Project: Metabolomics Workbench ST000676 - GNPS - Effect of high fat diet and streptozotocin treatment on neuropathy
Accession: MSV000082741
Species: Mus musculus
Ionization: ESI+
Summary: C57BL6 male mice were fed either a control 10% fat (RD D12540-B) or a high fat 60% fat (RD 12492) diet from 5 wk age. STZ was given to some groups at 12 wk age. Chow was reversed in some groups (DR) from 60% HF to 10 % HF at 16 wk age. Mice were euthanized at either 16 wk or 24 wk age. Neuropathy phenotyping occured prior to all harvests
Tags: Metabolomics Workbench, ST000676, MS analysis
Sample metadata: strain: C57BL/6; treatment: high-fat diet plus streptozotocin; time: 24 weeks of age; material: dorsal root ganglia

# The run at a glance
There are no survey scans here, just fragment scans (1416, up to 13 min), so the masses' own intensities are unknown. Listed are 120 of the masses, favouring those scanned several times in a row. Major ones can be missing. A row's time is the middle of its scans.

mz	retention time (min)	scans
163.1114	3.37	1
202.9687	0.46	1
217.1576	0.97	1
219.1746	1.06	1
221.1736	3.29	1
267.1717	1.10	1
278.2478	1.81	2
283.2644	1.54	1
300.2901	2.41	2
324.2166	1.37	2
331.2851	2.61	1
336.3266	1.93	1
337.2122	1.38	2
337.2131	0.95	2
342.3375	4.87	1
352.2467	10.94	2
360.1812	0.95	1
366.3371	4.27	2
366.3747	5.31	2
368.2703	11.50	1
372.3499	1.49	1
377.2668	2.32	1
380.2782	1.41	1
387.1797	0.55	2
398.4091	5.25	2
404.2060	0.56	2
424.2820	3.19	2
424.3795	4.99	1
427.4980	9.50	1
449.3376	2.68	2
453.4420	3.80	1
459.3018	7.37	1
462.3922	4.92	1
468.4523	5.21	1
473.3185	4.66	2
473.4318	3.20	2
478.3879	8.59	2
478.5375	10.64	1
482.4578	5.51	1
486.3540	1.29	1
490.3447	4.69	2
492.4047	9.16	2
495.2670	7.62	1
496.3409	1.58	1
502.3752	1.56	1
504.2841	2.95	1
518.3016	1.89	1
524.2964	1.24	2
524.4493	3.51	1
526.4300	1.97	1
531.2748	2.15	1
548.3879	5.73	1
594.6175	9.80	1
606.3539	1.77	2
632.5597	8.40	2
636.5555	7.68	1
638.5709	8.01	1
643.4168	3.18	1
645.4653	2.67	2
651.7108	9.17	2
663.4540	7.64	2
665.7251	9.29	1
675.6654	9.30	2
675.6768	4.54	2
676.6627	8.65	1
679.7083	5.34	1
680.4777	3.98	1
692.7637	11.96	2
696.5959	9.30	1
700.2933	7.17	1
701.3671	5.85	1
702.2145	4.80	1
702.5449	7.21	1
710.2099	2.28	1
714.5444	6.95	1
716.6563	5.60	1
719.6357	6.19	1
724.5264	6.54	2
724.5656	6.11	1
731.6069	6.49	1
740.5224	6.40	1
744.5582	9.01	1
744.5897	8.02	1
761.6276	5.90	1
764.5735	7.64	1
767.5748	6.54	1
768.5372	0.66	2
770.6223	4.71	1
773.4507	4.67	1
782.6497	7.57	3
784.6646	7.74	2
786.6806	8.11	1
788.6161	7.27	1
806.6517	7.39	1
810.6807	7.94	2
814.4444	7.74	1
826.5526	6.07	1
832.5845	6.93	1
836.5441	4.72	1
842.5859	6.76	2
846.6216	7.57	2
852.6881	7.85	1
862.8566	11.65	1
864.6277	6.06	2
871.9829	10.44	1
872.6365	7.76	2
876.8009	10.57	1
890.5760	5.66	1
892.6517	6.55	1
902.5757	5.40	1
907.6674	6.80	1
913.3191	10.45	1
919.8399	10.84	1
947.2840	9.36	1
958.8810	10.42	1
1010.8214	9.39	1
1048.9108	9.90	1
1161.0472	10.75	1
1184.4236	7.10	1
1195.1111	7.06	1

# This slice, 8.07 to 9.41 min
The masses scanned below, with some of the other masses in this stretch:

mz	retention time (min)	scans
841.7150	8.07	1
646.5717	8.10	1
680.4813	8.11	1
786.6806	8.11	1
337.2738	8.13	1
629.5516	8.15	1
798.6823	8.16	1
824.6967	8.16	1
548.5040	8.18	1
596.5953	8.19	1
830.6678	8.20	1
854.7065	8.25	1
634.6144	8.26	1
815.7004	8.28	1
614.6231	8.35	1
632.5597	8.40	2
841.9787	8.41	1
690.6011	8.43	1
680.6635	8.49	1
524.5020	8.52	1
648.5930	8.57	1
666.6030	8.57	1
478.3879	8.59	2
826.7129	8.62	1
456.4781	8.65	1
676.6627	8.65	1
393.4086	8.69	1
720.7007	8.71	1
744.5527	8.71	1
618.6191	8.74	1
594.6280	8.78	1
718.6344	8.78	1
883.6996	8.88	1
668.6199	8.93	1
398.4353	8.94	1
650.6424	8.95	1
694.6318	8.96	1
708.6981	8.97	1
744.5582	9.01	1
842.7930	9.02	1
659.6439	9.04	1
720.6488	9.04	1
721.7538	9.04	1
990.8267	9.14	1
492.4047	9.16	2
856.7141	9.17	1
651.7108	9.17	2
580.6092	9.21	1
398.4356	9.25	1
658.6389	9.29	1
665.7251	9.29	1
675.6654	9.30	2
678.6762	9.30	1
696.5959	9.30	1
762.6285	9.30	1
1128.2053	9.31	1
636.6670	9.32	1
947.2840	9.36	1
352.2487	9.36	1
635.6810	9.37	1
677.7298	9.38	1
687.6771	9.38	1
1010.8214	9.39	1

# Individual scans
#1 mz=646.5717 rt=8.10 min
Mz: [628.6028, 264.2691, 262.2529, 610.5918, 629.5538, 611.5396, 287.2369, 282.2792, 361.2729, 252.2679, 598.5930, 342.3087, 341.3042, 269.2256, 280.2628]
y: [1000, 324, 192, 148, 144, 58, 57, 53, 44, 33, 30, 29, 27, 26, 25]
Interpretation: Ion formula C41H76NO4+; adduct and structure open. Much of the strong signal is not assigned to this ion.

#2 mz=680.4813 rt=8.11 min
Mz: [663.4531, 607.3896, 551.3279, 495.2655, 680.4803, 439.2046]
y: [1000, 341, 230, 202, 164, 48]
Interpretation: [M+NH4]+ of C42H63O4P; best candidate, uncertain: Tris(2,4-di-tert-butylphenyl)phosphate, CC(C)(C)c1ccc(OP(=O)(Oc2ccc(C(C)(C)C)cc2C(C)(C)C)Oc2ccc(C(C)(C)C)cc2C(C)(C)C)c(C(C)(C)C)c1. Likely class: Organic phosphoric acids and derivatives.
Chance of each structure for C42H63O4P [M+NH4]+: 0.61 Tris(2,4-di-tert-butylphenyl)phosphate, CC(C)(C)c1ccc(OP(=O)(Oc2ccc(C(C)(C)C)cc2C(C)(C)C)Oc2ccc(C(C)(C)C)cc2C(C)(C)C)c(C(C)(C)C)c1; 0.04 tris(3,5-ditert-butylphenyl) phosphate, CC(C)(C)c1cc(OP(=O)(Oc2cc(C(C)(C)C)cc(C(C)(C)C)c2)Oc2cc(C(C)(C)C)cc(C(C)(C)C)c2)cc(C(C)(C)C)c1; 0.35 not listed
Peaks: 439.2046: C26H32O4P+; 495.2655: C30H40O4P+; 551.3279: C34H48O4P+; 607.3896: C38H56O4P+ (C4H11N lost); 663.4531: C42H64O4P+ (NH3 lost); 680.4803: C42H67NO4P+ precursor

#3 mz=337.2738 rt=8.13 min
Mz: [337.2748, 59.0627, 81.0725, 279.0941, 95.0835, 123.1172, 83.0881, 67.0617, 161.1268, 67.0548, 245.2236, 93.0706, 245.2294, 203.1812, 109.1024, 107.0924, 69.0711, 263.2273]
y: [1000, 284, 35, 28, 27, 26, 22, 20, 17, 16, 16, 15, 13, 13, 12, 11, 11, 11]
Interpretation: Best ion formula, uncertain: C21H37O3+. This spectrum alone may not be enough to confirm it.

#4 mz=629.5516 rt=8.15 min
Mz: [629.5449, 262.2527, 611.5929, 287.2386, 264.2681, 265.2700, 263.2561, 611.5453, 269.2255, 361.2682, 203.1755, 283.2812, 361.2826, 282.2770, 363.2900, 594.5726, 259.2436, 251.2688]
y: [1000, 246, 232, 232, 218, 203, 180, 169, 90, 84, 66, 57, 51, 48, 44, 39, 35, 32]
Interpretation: Best ion formula, uncertain: C41H73O4+. A better scan would help confirm this.

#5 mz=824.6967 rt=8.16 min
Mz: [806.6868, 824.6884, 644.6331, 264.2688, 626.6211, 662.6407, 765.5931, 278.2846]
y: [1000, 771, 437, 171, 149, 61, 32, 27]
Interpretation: Neutral losses: H2O to 806.6868, C6H12O6 to 644.6331.

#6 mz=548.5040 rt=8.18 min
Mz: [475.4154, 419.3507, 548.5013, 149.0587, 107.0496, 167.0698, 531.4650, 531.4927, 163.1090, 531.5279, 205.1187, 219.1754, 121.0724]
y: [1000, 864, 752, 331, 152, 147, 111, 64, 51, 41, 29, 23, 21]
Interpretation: Likely Irganox 1076, CCCCCCCCCCCCCCCCCCOC(=O)CCc1cc(C(C)(C)C)c(O)c(C(C)(C)C)c1 or a close isomer (C35H62O3, [M+NH4]+). Likely class: Fatty Acyls.
Peaks: 107.0496: C7H7O+; 167.0698: C9H11O3+; 419.3507: C27H47O3+; 475.4154: C31H55O3+ (C4H11N lost); 548.5013: C35H66NO3+ precursor

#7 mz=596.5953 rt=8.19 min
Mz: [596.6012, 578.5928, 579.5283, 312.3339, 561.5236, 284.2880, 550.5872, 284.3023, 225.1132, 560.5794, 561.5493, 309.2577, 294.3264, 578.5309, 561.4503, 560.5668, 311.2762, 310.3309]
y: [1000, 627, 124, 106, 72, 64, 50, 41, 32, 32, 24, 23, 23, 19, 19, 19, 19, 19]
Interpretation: Ion formula C38H78NO3+; adduct and structure open. A better scan would help confirm this.

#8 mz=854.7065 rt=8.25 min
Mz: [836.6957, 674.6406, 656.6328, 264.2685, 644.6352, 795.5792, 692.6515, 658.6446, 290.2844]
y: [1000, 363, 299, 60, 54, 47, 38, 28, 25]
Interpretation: A weak lead: HexCer 44:2;O3, C50H95NO9, [M+H]+.
Peaks: 264.2685: C18H34N+; 644.6352: C43H82NO2+; 656.6328: C44H82NO2+; 674.6406: C48H82O+•; 836.6957: C50H94NO8+ (H2O lost)

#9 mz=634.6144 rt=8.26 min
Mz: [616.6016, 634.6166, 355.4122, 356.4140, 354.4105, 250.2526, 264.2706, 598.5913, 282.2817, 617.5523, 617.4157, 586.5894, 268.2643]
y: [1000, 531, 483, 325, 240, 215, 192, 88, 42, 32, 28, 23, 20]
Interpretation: C41H80NO3+; most likely C41H79NO3 as [M+H]+. No structure assigned. Likely class: Sphingolipids.
Peaks: 250.2526: C17H32N+; 264.2706: C18H34N+; 354.4105: C24H52N+; 598.5913: C41H76NO+ (2 H2O lost); 616.6016: C41H78NO2+ (H2O lost); 634.6166: C41H80NO3+ precursor

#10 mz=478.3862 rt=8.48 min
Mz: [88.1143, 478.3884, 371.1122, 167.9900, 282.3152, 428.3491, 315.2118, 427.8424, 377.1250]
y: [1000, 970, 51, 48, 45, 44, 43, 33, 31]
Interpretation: Best ion formula, uncertain: C29H52NO4+. A better scan would help confirm this.

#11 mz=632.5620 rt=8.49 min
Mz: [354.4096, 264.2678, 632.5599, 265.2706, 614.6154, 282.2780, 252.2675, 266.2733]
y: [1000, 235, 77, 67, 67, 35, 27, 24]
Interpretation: Candidate ion formulas, none certain: C40H74NO4+ 0.76. Under C40H74NO4+: peaks explained: 354.4096 C24H52N+, 264.2678 C18H34N+.

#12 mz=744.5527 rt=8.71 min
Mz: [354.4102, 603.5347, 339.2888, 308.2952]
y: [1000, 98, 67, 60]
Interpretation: C41H79NO8P+; most likely C41H78NO8P as [M+H]+. No structure assigned. Likely class: Glycerophospholipids.
Peaks: 308.2952: C20H38NO+; 339.2888: C21H39O3+; 354.4102: C24H52N+; 603.5347: C39H71O4+

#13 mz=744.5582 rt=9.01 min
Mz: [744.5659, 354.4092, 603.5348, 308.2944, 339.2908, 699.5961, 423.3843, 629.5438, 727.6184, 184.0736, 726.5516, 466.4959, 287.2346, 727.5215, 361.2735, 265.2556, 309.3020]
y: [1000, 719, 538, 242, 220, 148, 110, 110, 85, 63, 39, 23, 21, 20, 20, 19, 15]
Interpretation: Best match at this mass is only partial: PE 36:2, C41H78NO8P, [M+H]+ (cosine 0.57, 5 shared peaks).

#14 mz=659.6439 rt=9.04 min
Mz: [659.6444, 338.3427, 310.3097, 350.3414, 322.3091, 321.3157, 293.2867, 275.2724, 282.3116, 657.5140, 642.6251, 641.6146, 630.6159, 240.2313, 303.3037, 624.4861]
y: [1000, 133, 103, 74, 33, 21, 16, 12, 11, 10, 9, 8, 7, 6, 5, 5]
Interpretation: Best ion formula, uncertain: C43H83N2O2+.
Peaks: 240.2313: C15H30NO+; 275.2724: C20H35+; 310.3097: C20H40NO+; 321.3157: C22H41O+; 322.3091: C21H40NO+; 338.3427: C22H44NO+; 350.3414: C23H44NO+; 630.6159: C42H80NO2+ (CH3N lost); 659.6444: C43H83N2O2+ precursor

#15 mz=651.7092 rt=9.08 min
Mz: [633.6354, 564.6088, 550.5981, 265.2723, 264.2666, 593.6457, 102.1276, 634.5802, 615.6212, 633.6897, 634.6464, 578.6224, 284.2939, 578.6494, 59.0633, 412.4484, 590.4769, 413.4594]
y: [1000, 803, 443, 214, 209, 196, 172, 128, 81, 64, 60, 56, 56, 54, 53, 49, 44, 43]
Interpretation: Reads as inorganic or metal-containing ion.

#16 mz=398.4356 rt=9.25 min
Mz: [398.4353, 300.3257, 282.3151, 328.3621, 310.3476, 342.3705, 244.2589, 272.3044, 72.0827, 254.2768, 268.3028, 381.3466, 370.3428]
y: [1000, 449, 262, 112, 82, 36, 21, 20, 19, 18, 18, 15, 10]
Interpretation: Ion formula C26H56NO+; adduct and structure open. A better scan would help confirm this.
Peaks: 282.3151: C19H40N+; 300.3257: C19H42NO+ (C7H14 lost); 310.3476: C21H44N+ (C5H12O lost); 398.4353: C26H56NO+ precursor

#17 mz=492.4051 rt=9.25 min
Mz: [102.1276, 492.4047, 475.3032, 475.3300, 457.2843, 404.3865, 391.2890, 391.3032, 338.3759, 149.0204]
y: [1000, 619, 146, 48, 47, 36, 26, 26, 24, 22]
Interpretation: Best ion formula, uncertain: C30H54NO4+. A better scan would help confirm this.

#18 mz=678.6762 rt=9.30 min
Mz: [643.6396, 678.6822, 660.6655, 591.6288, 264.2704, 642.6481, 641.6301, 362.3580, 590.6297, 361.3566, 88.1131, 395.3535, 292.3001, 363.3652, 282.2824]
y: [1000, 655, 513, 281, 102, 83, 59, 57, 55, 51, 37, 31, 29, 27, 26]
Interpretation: Neutral losses: H2O to 660.6655, H2O + NH3 to 643.6396. Candidate ion formulas, none certain: C44H88NO3+ 0.96. The first would be C44H87NO3 as [M+H]+. Under C44H88NO3+: assigned ions: 660.6655 C44H86NO2+, 643.6396 C44H83O2+, 264.2704 C18H34N+.

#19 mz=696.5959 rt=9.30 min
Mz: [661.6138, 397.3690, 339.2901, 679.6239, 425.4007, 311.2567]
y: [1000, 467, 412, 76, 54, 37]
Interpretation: Best ion formula, uncertain: C45H78NO4+. A better scan would help confirm this.

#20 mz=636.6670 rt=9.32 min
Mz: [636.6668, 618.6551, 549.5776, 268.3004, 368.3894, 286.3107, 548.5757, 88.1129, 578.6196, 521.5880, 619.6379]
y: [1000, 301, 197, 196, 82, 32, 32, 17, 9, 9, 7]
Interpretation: Tentatively N-[(2S,3R)-3-hydroxyoctadecan-2-yl]tetracosanamide, CCCCCCCCCCCCCCCCCCCCCCCC(=O)NC(C)C(O)CCCCCCCCCCCCCCC or a related isomer (C42H85NO2, [M+H]+).
Peaks: 88.1129: C5H14N+; 268.3004: C18H38N+; 286.3107: C18H40NO+; 368.3894: C24H50NO+; 548.5757: C37H74NO+ (C5H12O lost); 618.6551: C42H84NO+ (H2O lost); 636.6668: C42H86NO2+ precursor

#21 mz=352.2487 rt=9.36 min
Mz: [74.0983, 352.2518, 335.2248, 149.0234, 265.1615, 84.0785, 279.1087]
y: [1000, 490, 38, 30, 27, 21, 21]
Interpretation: Ion formula C20H34NO4+; adduct and structure open. A better scan would help confirm this.

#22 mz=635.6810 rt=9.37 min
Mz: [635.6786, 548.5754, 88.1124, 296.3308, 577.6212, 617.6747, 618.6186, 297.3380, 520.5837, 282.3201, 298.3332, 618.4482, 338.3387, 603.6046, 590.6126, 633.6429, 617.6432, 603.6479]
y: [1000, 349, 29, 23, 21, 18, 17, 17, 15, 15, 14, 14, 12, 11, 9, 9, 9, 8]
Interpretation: Small ions: 88.1124 C5H14N+. Candidate ion formulas, none certain: C42H87N2O+ 0.38.

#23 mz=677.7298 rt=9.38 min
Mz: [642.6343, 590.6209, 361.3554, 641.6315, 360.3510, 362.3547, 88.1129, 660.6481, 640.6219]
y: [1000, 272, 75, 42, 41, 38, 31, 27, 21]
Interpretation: Reads as inorganic or metal-containing ion.

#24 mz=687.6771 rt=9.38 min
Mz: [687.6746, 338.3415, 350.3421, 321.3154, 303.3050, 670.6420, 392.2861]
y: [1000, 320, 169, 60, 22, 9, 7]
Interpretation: Tentatively N-[[[(Z)-docos-13-enoyl]amino]methyl]docos-13-enamide, CCCCCCCCC=CCCCCCCCCCCCC(=O)NCNC(=O)CCCCCCCCCCCC=CCCCCCCCC or a related isomer (C45H86N2O2, [M+H]+).
Peaks: 303.3050: C22H39+; 321.3154: C22H41O+; 338.3415: C22H44NO+; 350.3421: C23H44NO+; 687.6746: C45H87N2O2+ precursor

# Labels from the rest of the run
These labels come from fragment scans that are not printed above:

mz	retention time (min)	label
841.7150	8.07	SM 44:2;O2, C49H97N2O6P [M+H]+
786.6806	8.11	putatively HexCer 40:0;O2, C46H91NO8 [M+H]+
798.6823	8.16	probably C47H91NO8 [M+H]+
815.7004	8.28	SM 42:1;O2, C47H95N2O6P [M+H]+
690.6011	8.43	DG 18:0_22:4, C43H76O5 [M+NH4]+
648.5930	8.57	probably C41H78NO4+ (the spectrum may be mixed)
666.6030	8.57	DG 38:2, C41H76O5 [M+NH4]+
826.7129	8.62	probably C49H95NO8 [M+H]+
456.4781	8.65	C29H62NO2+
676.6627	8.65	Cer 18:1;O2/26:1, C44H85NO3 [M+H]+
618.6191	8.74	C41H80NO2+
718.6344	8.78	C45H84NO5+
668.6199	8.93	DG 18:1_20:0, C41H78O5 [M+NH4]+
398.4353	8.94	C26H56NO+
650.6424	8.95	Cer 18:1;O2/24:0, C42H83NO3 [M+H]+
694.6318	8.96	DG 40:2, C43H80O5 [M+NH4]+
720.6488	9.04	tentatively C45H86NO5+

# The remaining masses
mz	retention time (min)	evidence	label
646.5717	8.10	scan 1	probably C41H76NO4+ (the spectrum may be mixed)
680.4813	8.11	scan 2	tentatively Tris(2,4-di-tert-butylphenyl)phosphate, C42H63O4P [M+NH4]+, usually a lab contaminant
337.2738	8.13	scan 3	tentatively C21H37O3+
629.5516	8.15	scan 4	tentatively C41H73O4+
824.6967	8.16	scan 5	unknown
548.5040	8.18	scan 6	likely Irganox 1076 or an isomer, C35H62O3 [M+NH4]+, usually a lab contaminant
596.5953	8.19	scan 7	probably C38H78NO3+
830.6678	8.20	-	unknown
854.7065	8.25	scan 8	tentatively HexCer 44:2;O3, C50H95NO9 [M+H]+
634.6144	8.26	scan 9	probably C41H79NO3 [M+H]+
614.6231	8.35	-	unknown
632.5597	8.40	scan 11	unknown
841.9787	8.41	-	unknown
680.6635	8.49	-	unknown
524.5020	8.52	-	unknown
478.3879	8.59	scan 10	tentatively C29H52NO4+
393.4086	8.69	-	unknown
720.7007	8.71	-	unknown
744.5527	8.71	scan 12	probably C41H78NO8P [M+H]+
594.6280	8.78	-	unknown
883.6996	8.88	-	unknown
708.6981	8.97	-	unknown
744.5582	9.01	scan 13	unknown
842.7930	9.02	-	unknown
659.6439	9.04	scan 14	tentatively C43H83N2O2+
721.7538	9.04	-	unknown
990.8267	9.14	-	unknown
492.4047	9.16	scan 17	tentatively C30H54NO4+
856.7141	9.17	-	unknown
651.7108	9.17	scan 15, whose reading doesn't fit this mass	unknown
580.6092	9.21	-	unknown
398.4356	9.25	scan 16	probably C26H56NO+
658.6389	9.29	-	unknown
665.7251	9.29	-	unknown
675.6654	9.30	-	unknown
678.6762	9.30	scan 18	unknown
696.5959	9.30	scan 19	tentatively C45H78NO4+
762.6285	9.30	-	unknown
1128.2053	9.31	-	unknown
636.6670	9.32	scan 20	tentatively N-[(2S,3R)-3-hydroxyoctadecan-2-yl]tetracosanamide or an isomer, C42H85NO2 [M+H]+
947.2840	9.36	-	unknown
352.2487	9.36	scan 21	probably C20H34NO4+
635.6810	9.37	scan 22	unknown
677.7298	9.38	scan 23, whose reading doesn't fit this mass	unknown
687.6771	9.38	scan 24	tentatively N-[[[(Z)-docos-13-enoyl]amino]methyl]docos-13-enamide or an isomer, C45H86N2O2 [M+H]+, usually a lab contaminant
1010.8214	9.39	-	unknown